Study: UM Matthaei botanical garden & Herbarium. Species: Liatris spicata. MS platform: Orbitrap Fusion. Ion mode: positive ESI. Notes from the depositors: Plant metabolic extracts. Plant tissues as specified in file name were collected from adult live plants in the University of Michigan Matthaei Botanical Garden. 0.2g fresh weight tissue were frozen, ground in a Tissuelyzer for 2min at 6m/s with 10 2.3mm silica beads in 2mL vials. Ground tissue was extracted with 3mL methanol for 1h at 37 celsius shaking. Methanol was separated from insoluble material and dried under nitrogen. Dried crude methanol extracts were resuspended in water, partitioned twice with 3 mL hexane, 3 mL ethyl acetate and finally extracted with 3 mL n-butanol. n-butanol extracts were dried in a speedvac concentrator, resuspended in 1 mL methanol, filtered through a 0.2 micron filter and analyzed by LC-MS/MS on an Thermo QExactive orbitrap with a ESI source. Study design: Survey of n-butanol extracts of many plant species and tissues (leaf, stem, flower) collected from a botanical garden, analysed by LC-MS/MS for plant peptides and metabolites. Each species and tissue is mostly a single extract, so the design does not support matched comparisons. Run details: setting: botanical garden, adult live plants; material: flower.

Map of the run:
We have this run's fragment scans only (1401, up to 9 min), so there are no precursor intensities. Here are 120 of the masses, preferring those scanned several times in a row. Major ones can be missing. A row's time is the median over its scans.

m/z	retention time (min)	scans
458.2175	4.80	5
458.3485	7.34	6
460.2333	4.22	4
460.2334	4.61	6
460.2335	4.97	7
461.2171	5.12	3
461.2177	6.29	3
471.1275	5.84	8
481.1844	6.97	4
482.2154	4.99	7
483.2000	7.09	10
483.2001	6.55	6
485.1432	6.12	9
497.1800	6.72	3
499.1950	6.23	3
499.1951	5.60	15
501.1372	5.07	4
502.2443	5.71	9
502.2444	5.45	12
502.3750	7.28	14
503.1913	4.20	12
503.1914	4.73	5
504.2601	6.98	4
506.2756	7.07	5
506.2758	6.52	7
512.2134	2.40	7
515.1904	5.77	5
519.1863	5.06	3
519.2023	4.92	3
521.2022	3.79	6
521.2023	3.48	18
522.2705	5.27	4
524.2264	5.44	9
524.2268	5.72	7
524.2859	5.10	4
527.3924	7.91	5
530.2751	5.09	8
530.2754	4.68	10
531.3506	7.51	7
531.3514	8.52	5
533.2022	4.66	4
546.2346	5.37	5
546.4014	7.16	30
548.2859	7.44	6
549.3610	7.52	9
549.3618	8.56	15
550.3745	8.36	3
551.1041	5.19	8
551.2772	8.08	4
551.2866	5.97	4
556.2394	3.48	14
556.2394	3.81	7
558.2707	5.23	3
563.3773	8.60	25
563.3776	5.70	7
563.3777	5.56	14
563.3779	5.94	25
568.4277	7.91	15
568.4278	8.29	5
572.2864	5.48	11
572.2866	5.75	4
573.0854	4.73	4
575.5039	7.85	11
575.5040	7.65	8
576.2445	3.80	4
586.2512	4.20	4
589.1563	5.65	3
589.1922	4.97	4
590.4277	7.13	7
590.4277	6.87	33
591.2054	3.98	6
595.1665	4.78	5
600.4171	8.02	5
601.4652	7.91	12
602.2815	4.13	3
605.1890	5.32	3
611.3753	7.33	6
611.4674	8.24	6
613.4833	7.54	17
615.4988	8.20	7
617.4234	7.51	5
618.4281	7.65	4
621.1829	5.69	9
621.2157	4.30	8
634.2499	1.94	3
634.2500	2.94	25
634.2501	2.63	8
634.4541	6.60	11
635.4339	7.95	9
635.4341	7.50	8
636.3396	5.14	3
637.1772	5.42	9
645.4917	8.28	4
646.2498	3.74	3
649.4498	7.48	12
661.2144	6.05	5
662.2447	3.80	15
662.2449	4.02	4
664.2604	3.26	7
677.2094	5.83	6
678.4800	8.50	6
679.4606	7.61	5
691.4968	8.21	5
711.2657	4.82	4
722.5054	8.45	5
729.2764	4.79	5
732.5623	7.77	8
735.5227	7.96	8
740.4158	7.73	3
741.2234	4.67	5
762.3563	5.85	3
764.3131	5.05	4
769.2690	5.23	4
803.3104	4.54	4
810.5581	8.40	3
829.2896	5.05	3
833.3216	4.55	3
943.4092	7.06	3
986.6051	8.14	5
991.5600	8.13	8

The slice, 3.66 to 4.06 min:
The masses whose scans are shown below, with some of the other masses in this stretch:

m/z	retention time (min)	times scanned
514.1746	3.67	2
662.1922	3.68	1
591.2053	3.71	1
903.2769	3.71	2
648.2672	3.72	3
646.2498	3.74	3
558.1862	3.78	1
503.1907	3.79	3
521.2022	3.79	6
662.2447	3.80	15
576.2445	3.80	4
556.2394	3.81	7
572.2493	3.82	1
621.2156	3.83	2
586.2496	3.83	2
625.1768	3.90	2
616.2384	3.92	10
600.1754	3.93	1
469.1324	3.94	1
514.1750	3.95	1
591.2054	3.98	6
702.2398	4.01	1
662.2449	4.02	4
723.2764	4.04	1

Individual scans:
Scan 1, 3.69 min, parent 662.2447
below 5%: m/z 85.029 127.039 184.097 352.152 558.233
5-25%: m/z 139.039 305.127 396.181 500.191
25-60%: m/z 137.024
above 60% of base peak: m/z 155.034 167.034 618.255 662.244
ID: Ranked ion formulas (unconfirmed): C32H40NO14+, score 0.73. If C32H40NO14+: assigned ions: 618.255 C31H40NO12+, 558.233 C29H36NO10+, 500.191 C26H30NO9+, 396.181 C23H26NO5+, 184.097 C9H14NO3+, 167.034 C8H7O4+, 155.034 C7H7O4+, 139.039 C7H7O3+, 137.024 C7H5O3+, 127.039 C6H7O3+, 85.029 C4H5O2+. Mass differences fit CO2 to 618.255, C6H10O5 to 500.191.

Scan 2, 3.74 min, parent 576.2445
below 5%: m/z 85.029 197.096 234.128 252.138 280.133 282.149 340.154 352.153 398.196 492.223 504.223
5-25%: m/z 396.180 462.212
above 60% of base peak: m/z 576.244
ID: Ion formula probably C29H38NO11+.
Assigned peaks:
  85.029: C4H5O2+
  197.096: C14H13O+
  234.128: C17H16N+
  252.138: C17H18NO+
  280.133: C18H18NO2+
  282.149: C18H20NO2+
  340.154: C20H22NO4+
  352.153: C21H22NO4+
  396.180: C23H26NO5+ (C6H12O6 lost)
  398.196: C23H28NO5+ (C6H10O6 lost)
  462.212: C24H32NO8+ (C5H6O3 lost)
  492.223: C25H34NO9+ (C4H4O2 lost)
  504.223: C26H34NO9+ (C3H4O2 lost)
  576.244: precursor

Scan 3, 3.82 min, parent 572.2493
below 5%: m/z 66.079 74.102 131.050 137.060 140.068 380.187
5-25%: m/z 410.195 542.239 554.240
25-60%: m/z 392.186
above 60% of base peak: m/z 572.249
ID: Likely formula C30H37NO10 ([M+H]+, ion C30H38NO10+).
Assigned peaks:
  131.050: C9H7O+
  137.060: C8H9O2+
  380.187: C23H26NO4+ (C7H12O6 lost)
  392.186: C24H26NO4+ (C6H12O6 lost)
  410.195: C24H28NO5+ (C6H10O5 lost)
  542.239: C29H36NO9+ (CH2O lost)
  554.240: C30H36NO9+ (H2O lost)
  572.249: precursor

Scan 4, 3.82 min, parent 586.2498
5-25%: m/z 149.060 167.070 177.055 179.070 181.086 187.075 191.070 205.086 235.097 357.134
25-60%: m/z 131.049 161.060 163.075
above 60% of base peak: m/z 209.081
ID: [M+NH4]+ of C27H36O13; a weak lead is COc1cc(C=CCO)ccc1OC(CO)C(OC1OC(CO)C(O)C(O)C1O)c1cc(OC)c(O)c(OC)c1 or something close to it.
Assigned peaks:
  131.049: C9H7O+
  149.060: C9H9O2+
  161.060: C10H9O2+
  163.075: C10H11O2+
  167.070: C9H11O3+
  177.055: C10H9O3+
  179.070: C10H11O3+
  181.086: C10H13O3+
  187.075: C12H11O2+
  191.070: C11H11O3+
  205.086: C12H13O3+
  209.081: C11H13O4+
  235.097: C13H15O4+
Structure candidates for C27H36O13 [M+NH4]+, most likely first:
  COc1cc(C=CCO)ccc1OC(CO)C(OC1OC(CO)C(O)C(O)C1O)c1cc(OC)c(O)c(OC)c1 (0.15)
  COc1cc(C=CCO)ccc1OC(CO)C(O)c1cc(OC)c(OC2OC(CO)C(O)C(O)C2O)c(OC)c1 (0.07)
  Guaiacylglycerol beta-sinapyl ether 7-O-glucoside, COc1cc(C(OC2OC(CO)C(O)C(O)C2O)C(CO)Oc2c(OC)cc(C=CCO)cc2OC)ccc1O (0.04)
  Citrusin B, COc1cc(C(O)C(CO)Oc2c(OC)cc(C=CCO)cc2OC)ccc1OC1OC(CO)C(O)C(O)C1O (0.03)
  none of these (0.71)

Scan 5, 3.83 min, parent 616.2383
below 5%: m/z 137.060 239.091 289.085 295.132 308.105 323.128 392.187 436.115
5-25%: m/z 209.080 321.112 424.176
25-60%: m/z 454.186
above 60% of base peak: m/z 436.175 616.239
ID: Ion formula probably C31H38NO12+.
Assigned peaks:
  137.060: C8H9O2+
  209.080: C11H13O4+
  289.085: C19H13O3+
  295.132: C19H19O3+
  321.112: C20H17O4+
  392.187: C24H26NO4+
  424.176: C24H26NO6+ (C7H12O6 lost)
  436.175: C25H26NO6+ (C6H12O6 lost)
  454.186: C25H28NO7+ (C6H10O5 lost)
  616.239: precursor

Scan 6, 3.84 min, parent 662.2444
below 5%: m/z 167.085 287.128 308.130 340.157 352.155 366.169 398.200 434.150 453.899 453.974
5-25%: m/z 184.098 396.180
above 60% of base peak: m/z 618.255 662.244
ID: Ion formula probably C30H41NNaO14+. This ion alone may not settle the call.
Assigned peaks:
  184.098: C9H14NO3+
  352.155: C21H22NO4+
  618.255: C29H41NNaO12+ (CO2 lost)
  662.244: precursor

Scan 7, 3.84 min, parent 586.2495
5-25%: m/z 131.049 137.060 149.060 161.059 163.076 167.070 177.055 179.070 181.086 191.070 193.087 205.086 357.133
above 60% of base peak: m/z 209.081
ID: [M+NH4]+ of C27H36O13; a weak lead is COc1cc(C=CCO)ccc1OC(CO)C(OC1OC(CO)C(O)C(O)C1O)c1cc(OC)c(O)c(OC)c1 or something close to it.
Assigned peaks:
  131.049: C9H7O+
  137.060: C8H9O2+
  149.060: C9H9O2+
  161.059: C10H9O2+
  163.076: C10H11O2+
  167.070: C9H11O3+
  177.055: C10H9O3+
  179.070: C10H11O3+
  181.086: C10H13O3+
  191.070: C11H11O3+
  193.087: C11H13O3+
  205.086: C12H13O3+
  209.081: C11H13O4+
Structure candidates for C27H36O13 [M+NH4]+, most likely first:
  COc1cc(C=CCO)ccc1OC(CO)C(OC1OC(CO)C(O)C(O)C1O)c1cc(OC)c(O)c(OC)c1 (0.15)
  COc1cc(C=CCO)ccc1OC(CO)C(O)c1cc(OC)c(OC2OC(CO)C(O)C(O)C2O)c(OC)c1 (0.07)
  Guaiacylglycerol beta-sinapyl ether 7-O-glucoside, COc1cc(C(OC2OC(CO)C(O)C(O)C2O)C(CO)Oc2c(OC)cc(C=CCO)cc2OC)ccc1O (0.04)
  Citrusin B, COc1cc(C(O)C(CO)Oc2c(OC)cc(C=CCO)cc2OC)ccc1OC1OC(CO)C(O)C(O)C1O (0.03)
  none of these (0.71)

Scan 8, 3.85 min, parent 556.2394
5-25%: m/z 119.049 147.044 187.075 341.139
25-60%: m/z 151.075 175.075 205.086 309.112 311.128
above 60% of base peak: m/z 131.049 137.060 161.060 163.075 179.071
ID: [M+NH4]+ of C26H34O12; a weak lead is COc1cc(C(OC2OC(CO)C(O)C(O)C2O)C(CO)Oc2ccc(C=CCO)cc2OC)ccc1O or something close to it.
Assigned peaks:
  119.049: C8H7O+
  131.049: C9H7O+
  137.060: C8H9O2+
  147.044: C9H7O2+
  151.075: C9H11O2+
  161.060: C10H9O2+
  163.075: C10H11O2+
  175.075: C11H11O2+
  179.071: C10H11O3+
  187.075: C12H11O2+
  205.086: C12H13O3+

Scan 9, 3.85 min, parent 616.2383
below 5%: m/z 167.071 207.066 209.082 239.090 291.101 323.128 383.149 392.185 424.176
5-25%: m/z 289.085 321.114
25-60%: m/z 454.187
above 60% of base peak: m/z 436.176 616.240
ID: Ion formula probably C31H38NO12+.
Assigned peaks:
  167.071: C9H11O3+
  209.082: C11H13O4+
  289.085: C19H13O3+
  291.101: C19H15O3+
  321.114: C20H17O4+
  323.128: C20H19O4+
  383.149: C22H23O6+
  392.185: C24H26NO4+
  424.176: C24H26NO6+ (C7H12O6 lost)
  436.176: C25H26NO6+ (C6H12O6 lost)
  454.187: C25H28NO7+ (C6H10O5 lost)
  616.240: precursor

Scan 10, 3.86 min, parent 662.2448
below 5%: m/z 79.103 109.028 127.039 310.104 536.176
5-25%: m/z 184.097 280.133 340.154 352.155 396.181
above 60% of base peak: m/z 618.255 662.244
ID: Ranked ion formulas (unconfirmed): C32H40NO14+, score 0.74. If C32H40NO14+: assigned product ions: 618.255 C31H40NO12+, 536.176 C25H30NO12+, 396.181 C23H26NO5+, 352.155 C21H22NO4+, 340.154 C20H22NO4+, 280.133 C18H18NO2+, 184.097 C9H14NO3+, 127.039 C6H7O3+. Mass differences fit CO2 to 618.255.

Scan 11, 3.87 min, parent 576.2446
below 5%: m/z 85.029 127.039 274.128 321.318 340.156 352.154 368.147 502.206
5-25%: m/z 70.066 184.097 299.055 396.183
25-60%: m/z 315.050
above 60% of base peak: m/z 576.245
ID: Ranked ion formulas (unconfirmed): C29H38NO11+, score 0.70. If C29H38NO11+: assigned ions: 502.206 C26H32NO9+, 396.183 C23H26NO5+, 352.154 C21H22NO4+, 340.156 C20H22NO4+, 315.050 C16H11O7+, 299.055 C16H11O6+, 274.128 C12H20NO6+, 184.097 C9H14NO3+, 127.039 C6H7O3+, 85.029 C4H5O2+. Mass differences fit C6H12O6 to 396.183.

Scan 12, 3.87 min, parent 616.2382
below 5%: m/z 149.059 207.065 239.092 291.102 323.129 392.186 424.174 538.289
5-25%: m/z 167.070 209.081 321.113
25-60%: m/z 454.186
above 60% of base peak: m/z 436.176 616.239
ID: Ion formula probably C31H38NO12+.
Assigned peaks:
  167.070: C9H11O3+
  209.081: C11H13O4+
  239.092: C12H15O5+
  291.102: C19H15O3+
  321.113: C20H17O4+
  436.176: C25H26NO6+ (C6H12O6 lost)
  454.186: C25H28NO7+ (C6H10O5 lost)
  616.239: precursor

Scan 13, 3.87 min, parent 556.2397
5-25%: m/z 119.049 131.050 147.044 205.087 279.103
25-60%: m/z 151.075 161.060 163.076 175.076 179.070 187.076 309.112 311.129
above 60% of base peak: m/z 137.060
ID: [M+NH4]+ of C26H34O12; a weak lead is COc1cc(C(OC2OC(CO)C(O)C(O)C2O)C(CO)Oc2ccc(C=CCO)cc2OC)ccc1O or something close to it.
Assigned peaks:
  119.049: C8H7O+
  131.050: C9H7O+
  137.060: C8H9O2+
  147.044: C9H7O2+
  151.075: C9H11O2+
  161.060: C10H9O2+
  163.076: C10H11O2+
  175.076: C11H11O2+
  179.070: C10H11O3+
  187.076: C12H11O2+
  205.087: C12H13O3+
  279.103: C18H15O3+

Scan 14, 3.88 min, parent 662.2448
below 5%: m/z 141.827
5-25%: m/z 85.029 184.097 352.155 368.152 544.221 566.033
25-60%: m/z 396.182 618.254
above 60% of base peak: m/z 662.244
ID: Ranked ion formulas (unconfirmed): C32H40NO14+, score 0.62. If C32H40NO14+: peaks explained: 618.254 C31H40NO12+, 544.221 C28H34NO10+, 396.182 C23H26NO5+, 352.155 C21H22NO4+, 184.097 C9H14NO3+, 85.029 C4H5O2+. Mass differences fit CO2 to 618.254.

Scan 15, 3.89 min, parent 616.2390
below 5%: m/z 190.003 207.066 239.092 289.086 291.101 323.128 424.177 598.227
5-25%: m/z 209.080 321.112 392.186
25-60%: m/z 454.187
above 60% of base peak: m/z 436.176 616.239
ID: Ion formula probably C31H38NO12+.
Assigned peaks:
  209.080: C11H13O4+
  239.092: C12H15O5+
  289.086: C19H13O3+
  321.112: C20H17O4+
  323.128: C20H19O4+
  392.186: C24H26NO4+
  424.177: C24H26NO6+ (C7H12O6 lost)
  436.176: C25H26NO6+ (C6H12O6 lost)
  454.187: C25H28NO7+ (C6H10O5 lost)
  616.239: precursor

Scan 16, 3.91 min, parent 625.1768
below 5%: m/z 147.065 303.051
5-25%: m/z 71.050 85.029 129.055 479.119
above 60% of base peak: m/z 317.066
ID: Ion formula C28H33O16+; adduct and structure open. Likely class: Flavonoids.
Assigned peaks:
  71.050: C4H7O+
  85.029: C4H5O2+
  129.055: C6H9O3+
  317.066: C16H13O7+
  479.119: C22H23O12+ (C6H10O4 lost)

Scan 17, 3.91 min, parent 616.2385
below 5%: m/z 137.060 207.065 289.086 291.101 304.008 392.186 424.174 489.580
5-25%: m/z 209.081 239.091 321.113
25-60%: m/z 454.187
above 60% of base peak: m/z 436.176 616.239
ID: Ion formula probably C31H38NO12+.
Assigned peaks:
  137.060: C8H9O2+
  207.065: C11H11O4+
  209.081: C11H13O4+
  239.091: C12H15O5+
  291.101: C19H15O3+
  321.113: C20H17O4+
  392.186: C24H26NO4+
  436.176: C25H26NO6+ (C6H12O6 lost)
  454.187: C25H28NO7+ (C6H10O5 lost)
  616.239: precursor

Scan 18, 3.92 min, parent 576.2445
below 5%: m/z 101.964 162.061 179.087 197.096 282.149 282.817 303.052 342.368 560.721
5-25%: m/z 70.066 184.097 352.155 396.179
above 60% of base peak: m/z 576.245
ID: Ranked ion formulas (unconfirmed): C29H38NO11+, score 0.61; C30H42NO6S2+, score 0.21. If C29H38NO11+: fragment formulas: 396.179 C23H26NO5+, 352.155 C21H22NO4+, 303.052 C15H11O7+, 282.149 C18H20NO2+, 197.096 C14H13O+, 184.097 C9H14NO3+, 179.087 C14H11+.

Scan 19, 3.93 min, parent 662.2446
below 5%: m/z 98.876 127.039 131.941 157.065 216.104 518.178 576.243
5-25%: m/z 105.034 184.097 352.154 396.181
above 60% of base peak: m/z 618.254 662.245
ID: Ranked ion formulas (unconfirmed): C32H40NO14+, score 0.71. If C32H40NO14+: fragments: 618.254 C31H40NO12+, 576.243 C29H38NO11+, 396.181 C23H26NO5+, 352.154 C21H22NO4+, 184.097 C9H14NO3+, 157.065 C11H9O+, 127.039 C6H7O3+, 105.034 C7H5O+. Mass differences fit CO2 to 618.254.

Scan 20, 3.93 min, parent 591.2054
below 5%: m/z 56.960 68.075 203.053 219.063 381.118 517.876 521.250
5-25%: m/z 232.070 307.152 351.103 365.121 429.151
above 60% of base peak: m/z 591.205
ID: [M+Na]+ of C27H36O13; a weak lead is Citrusin B, COc1cc(C(O)C(CO)Oc2c(OC)cc(C=CCO)cc2OC)ccc1OC1OC(CO)C(O)C(O)C1O or something close to it. Likely class: Lignan glycosides.
Assigned peaks:
  203.053: C6H12NaO6+
  219.063: C10H12NaO4+
  232.070: C11H13NaO4+•
  307.152: C15H24NaO5+
  365.121: C16H22NaO8+
  381.118: C18H21O9+
  429.151: C21H26NaO8+ (C6H10O5 lost)
  591.205: precursor

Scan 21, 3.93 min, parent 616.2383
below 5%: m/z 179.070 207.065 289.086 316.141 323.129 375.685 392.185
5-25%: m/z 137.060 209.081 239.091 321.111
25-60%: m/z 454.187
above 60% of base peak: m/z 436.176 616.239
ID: Ion formula probably C31H38NO12+.
Assigned peaks:
  137.060: C8H9O2+
  207.065: C11H11O4+
  209.081: C11H13O4+
  239.091: C12H15O5+
  289.086: C19H13O3+
  321.111: C20H17O4+
  323.129: C20H19O4+
  392.185: C24H26NO4+
  436.176: C25H26NO6+ (C6H12O6 lost)
  454.187: C25H28NO7+ (C6H10O5 lost)
  616.239: precursor

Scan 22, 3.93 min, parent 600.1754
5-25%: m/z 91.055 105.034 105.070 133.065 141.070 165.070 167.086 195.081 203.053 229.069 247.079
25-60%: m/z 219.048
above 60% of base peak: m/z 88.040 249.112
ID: Ranked ion formulas (unconfirmed): C26H34NO13S+, score 0.11. Fragments with one fitting formula: 141.070 C11H9+, 105.070 C8H9+, 91.055 C7H7+, 88.040 C3H6NO2+.

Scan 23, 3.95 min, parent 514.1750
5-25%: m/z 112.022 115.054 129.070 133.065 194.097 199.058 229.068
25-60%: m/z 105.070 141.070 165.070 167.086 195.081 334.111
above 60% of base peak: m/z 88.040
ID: Ranked ion formulas (unconfirmed): C23H32NO10S+, score 0.14. Mass differences fit C6H12O6 to 334.111. Fragments with one fitting formula: 141.070 C11H9+, 129.070 C10H9+, 115.054 C9H7+, 105.070 C8H9+, 88.040 C3H6NO2+.

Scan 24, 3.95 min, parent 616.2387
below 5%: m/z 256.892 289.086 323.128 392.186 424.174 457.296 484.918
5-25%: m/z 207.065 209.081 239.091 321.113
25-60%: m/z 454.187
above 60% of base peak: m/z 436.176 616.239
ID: Ion formula probably C31H38NO12+.
Assigned peaks:
  207.065: C11H11O4+
  209.081: C11H13O4+
  239.091: C12H15O5+
  321.113: C20H17O4+
  323.128: C20H19O4+
  392.186: C24H26NO4+
  424.174: C24H26NO6+ (C7H12O6 lost)
  436.176: C25H26NO6+ (C6H12O6 lost)
  454.187: C25H28NO7+ (C6H10O5 lost)
  616.239: precursor

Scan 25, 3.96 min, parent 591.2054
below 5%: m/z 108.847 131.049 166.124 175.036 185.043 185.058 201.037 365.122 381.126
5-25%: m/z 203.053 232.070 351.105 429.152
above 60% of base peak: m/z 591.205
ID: Likely formula C27H36O13 ([M+Na]+, ion C27H36NaO13+). This scan alone may not settle the call.
Assigned peaks:
  131.049: C9H7O+
  175.036: C8H8NaO3+
  185.043: C6H10NaO5+
  185.058: C10H10NaO2+
  201.037: C6H10NaO6+
  203.053: C6H12NaO6+
  232.070: C11H13NaO4+•
  351.105: C15H20NaO8+
  429.152: C21H26NaO8+ (C6H10O5 lost)
  591.205: precursor
Structure candidates for C27H36O13 [M+Na]+, most likely first:
  Guaiacylglycerol beta-sinapyl ether 7-O-glucoside, COc1cc(C(OC2OC(CO)C(O)C(O)C2O)C(CO)Oc2c(OC)cc(C=CCO)cc2OC)ccc1O (0.37)
  COc1cc(C=CCO)ccc1OC(CO)C(OC1OC(CO)C(O)C(O)C1O)c1cc(OC)c(O)c(OC)c1 (0.11)
  Citrusin B, COc1cc(C(O)C(CO)Oc2c(OC)cc(C=CCO)cc2OC)ccc1OC1OC(CO)C(O)C(O)C1O (0.05)
  none of these (0.47)

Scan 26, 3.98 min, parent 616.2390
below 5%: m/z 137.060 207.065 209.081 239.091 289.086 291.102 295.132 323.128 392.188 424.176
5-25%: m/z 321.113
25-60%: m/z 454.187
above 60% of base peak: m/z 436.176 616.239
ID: Ion formula probably C31H38NO12+.
Assigned peaks:
  209.081: C11H13O4+
  239.091: C12H15O5+
  289.086: C19H13O3+
  321.113: C20H17O4+
  323.128: C20H19O4+
  392.188: C24H26NO4+
  424.176: C24H26NO6+ (C7H12O6 lost)
  436.176: C25H26NO6+ (C6H12O6 lost)
  454.187: C25H28NO7+ (C6H10O5 lost)
  616.239: precursor

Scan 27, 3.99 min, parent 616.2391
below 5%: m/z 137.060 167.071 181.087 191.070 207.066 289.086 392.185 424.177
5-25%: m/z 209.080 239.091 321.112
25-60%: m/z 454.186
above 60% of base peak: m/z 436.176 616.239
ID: Ion formula probably C31H38NO12+.
Assigned peaks:
  207.066: C11H11O4+
  209.080: C11H13O4+
  239.091: C12H15O5+
  289.086: C19H13O3+
  321.112: C20H17O4+
  392.185: C24H26NO4+
  424.177: C24H26NO6+ (C7H12O6 lost)
  436.176: C25H26NO6+ (C6H12O6 lost)
  454.186: C25H28NO7+ (C6H10O5 lost)
  616.239: precursor

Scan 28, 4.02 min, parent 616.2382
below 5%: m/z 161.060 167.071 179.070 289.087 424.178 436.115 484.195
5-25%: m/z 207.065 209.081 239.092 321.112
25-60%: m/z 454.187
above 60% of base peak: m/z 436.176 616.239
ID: Ion formula probably C31H38NO12+.
Assigned peaks:
  161.060: C10H9O2+
  167.071: C9H11O3+
  179.070: C10H11O3+
  207.065: C11H11O4+
  209.081: C11H13O4+
  239.092: C12H15O5+
  289.087: C19H13O3+
  321.112: C20H17O4+
  424.178: C24H26NO6+ (C7H12O6 lost)
  436.176: C25H26NO6+ (C6H12O6 lost)
  454.187: C25H28NO7+ (C6H10O5 lost)
  484.195: C26H30NO8+ (C5H8O4 lost)
  616.239: precursor

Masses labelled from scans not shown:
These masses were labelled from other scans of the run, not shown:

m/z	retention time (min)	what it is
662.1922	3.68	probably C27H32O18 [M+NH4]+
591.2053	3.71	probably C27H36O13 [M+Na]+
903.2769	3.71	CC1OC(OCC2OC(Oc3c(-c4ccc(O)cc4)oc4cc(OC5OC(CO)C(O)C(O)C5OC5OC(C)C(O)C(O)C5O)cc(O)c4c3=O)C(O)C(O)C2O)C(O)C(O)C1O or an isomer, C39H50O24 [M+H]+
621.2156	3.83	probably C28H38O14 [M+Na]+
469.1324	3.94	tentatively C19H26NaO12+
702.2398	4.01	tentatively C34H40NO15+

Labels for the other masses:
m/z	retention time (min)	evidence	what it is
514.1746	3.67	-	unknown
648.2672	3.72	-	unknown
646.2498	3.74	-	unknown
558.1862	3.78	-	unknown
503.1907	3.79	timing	probably [M+H-2H2O]+ of the molecule that gives 556.2394 (C26H34O12)
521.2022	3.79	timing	probably [M+H-H2O]+ of the molecule that gives 556.2394 (C26H34O12)
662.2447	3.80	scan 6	tentatively C30H41NNaO14+
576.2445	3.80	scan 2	tentatively C29H38NO11+
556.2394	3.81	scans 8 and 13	tentatively COc1cc(C(OC2OC(CO)C(O)C(O)C2O)C(CO)Oc2ccc(C=CCO)cc2OC)ccc1O or an isomer, C26H34O12 [M+NH4]+
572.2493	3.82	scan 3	probably C30H37NO10 [M+H]+
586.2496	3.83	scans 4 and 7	tentatively COc1cc(C=CCO)ccc1OC(CO)C(OC1OC(CO)C(O)C(O)C1O)c1cc(OC)c(O)c(OC)c1 or an isomer, C27H36O13 [M+NH4]+
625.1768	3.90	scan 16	C28H33O16+
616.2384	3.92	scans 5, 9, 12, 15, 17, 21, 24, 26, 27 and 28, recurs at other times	tentatively C31H38NO12+ (perhaps background, or a peak's tail)
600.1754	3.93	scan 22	unknown
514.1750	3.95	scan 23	unknown
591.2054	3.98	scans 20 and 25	tentatively Citrusin B or an isomer, C27H36O13 [M+Na]+
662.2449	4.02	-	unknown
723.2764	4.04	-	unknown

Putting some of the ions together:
- At 3.81 min, 3 masses probably come from one molecule, tentatively COc1cc(C(OC2OC(CO)C(O)C(O)C2O)C(CO)Oc2ccc(C=CCO)cc2OC)ccc1O or an isomer (C26H34O12): 556.2394 [M+NH4]+, 521.2022 [M+H-H2O]+ and 503.1907 [M+H-2H2O]+.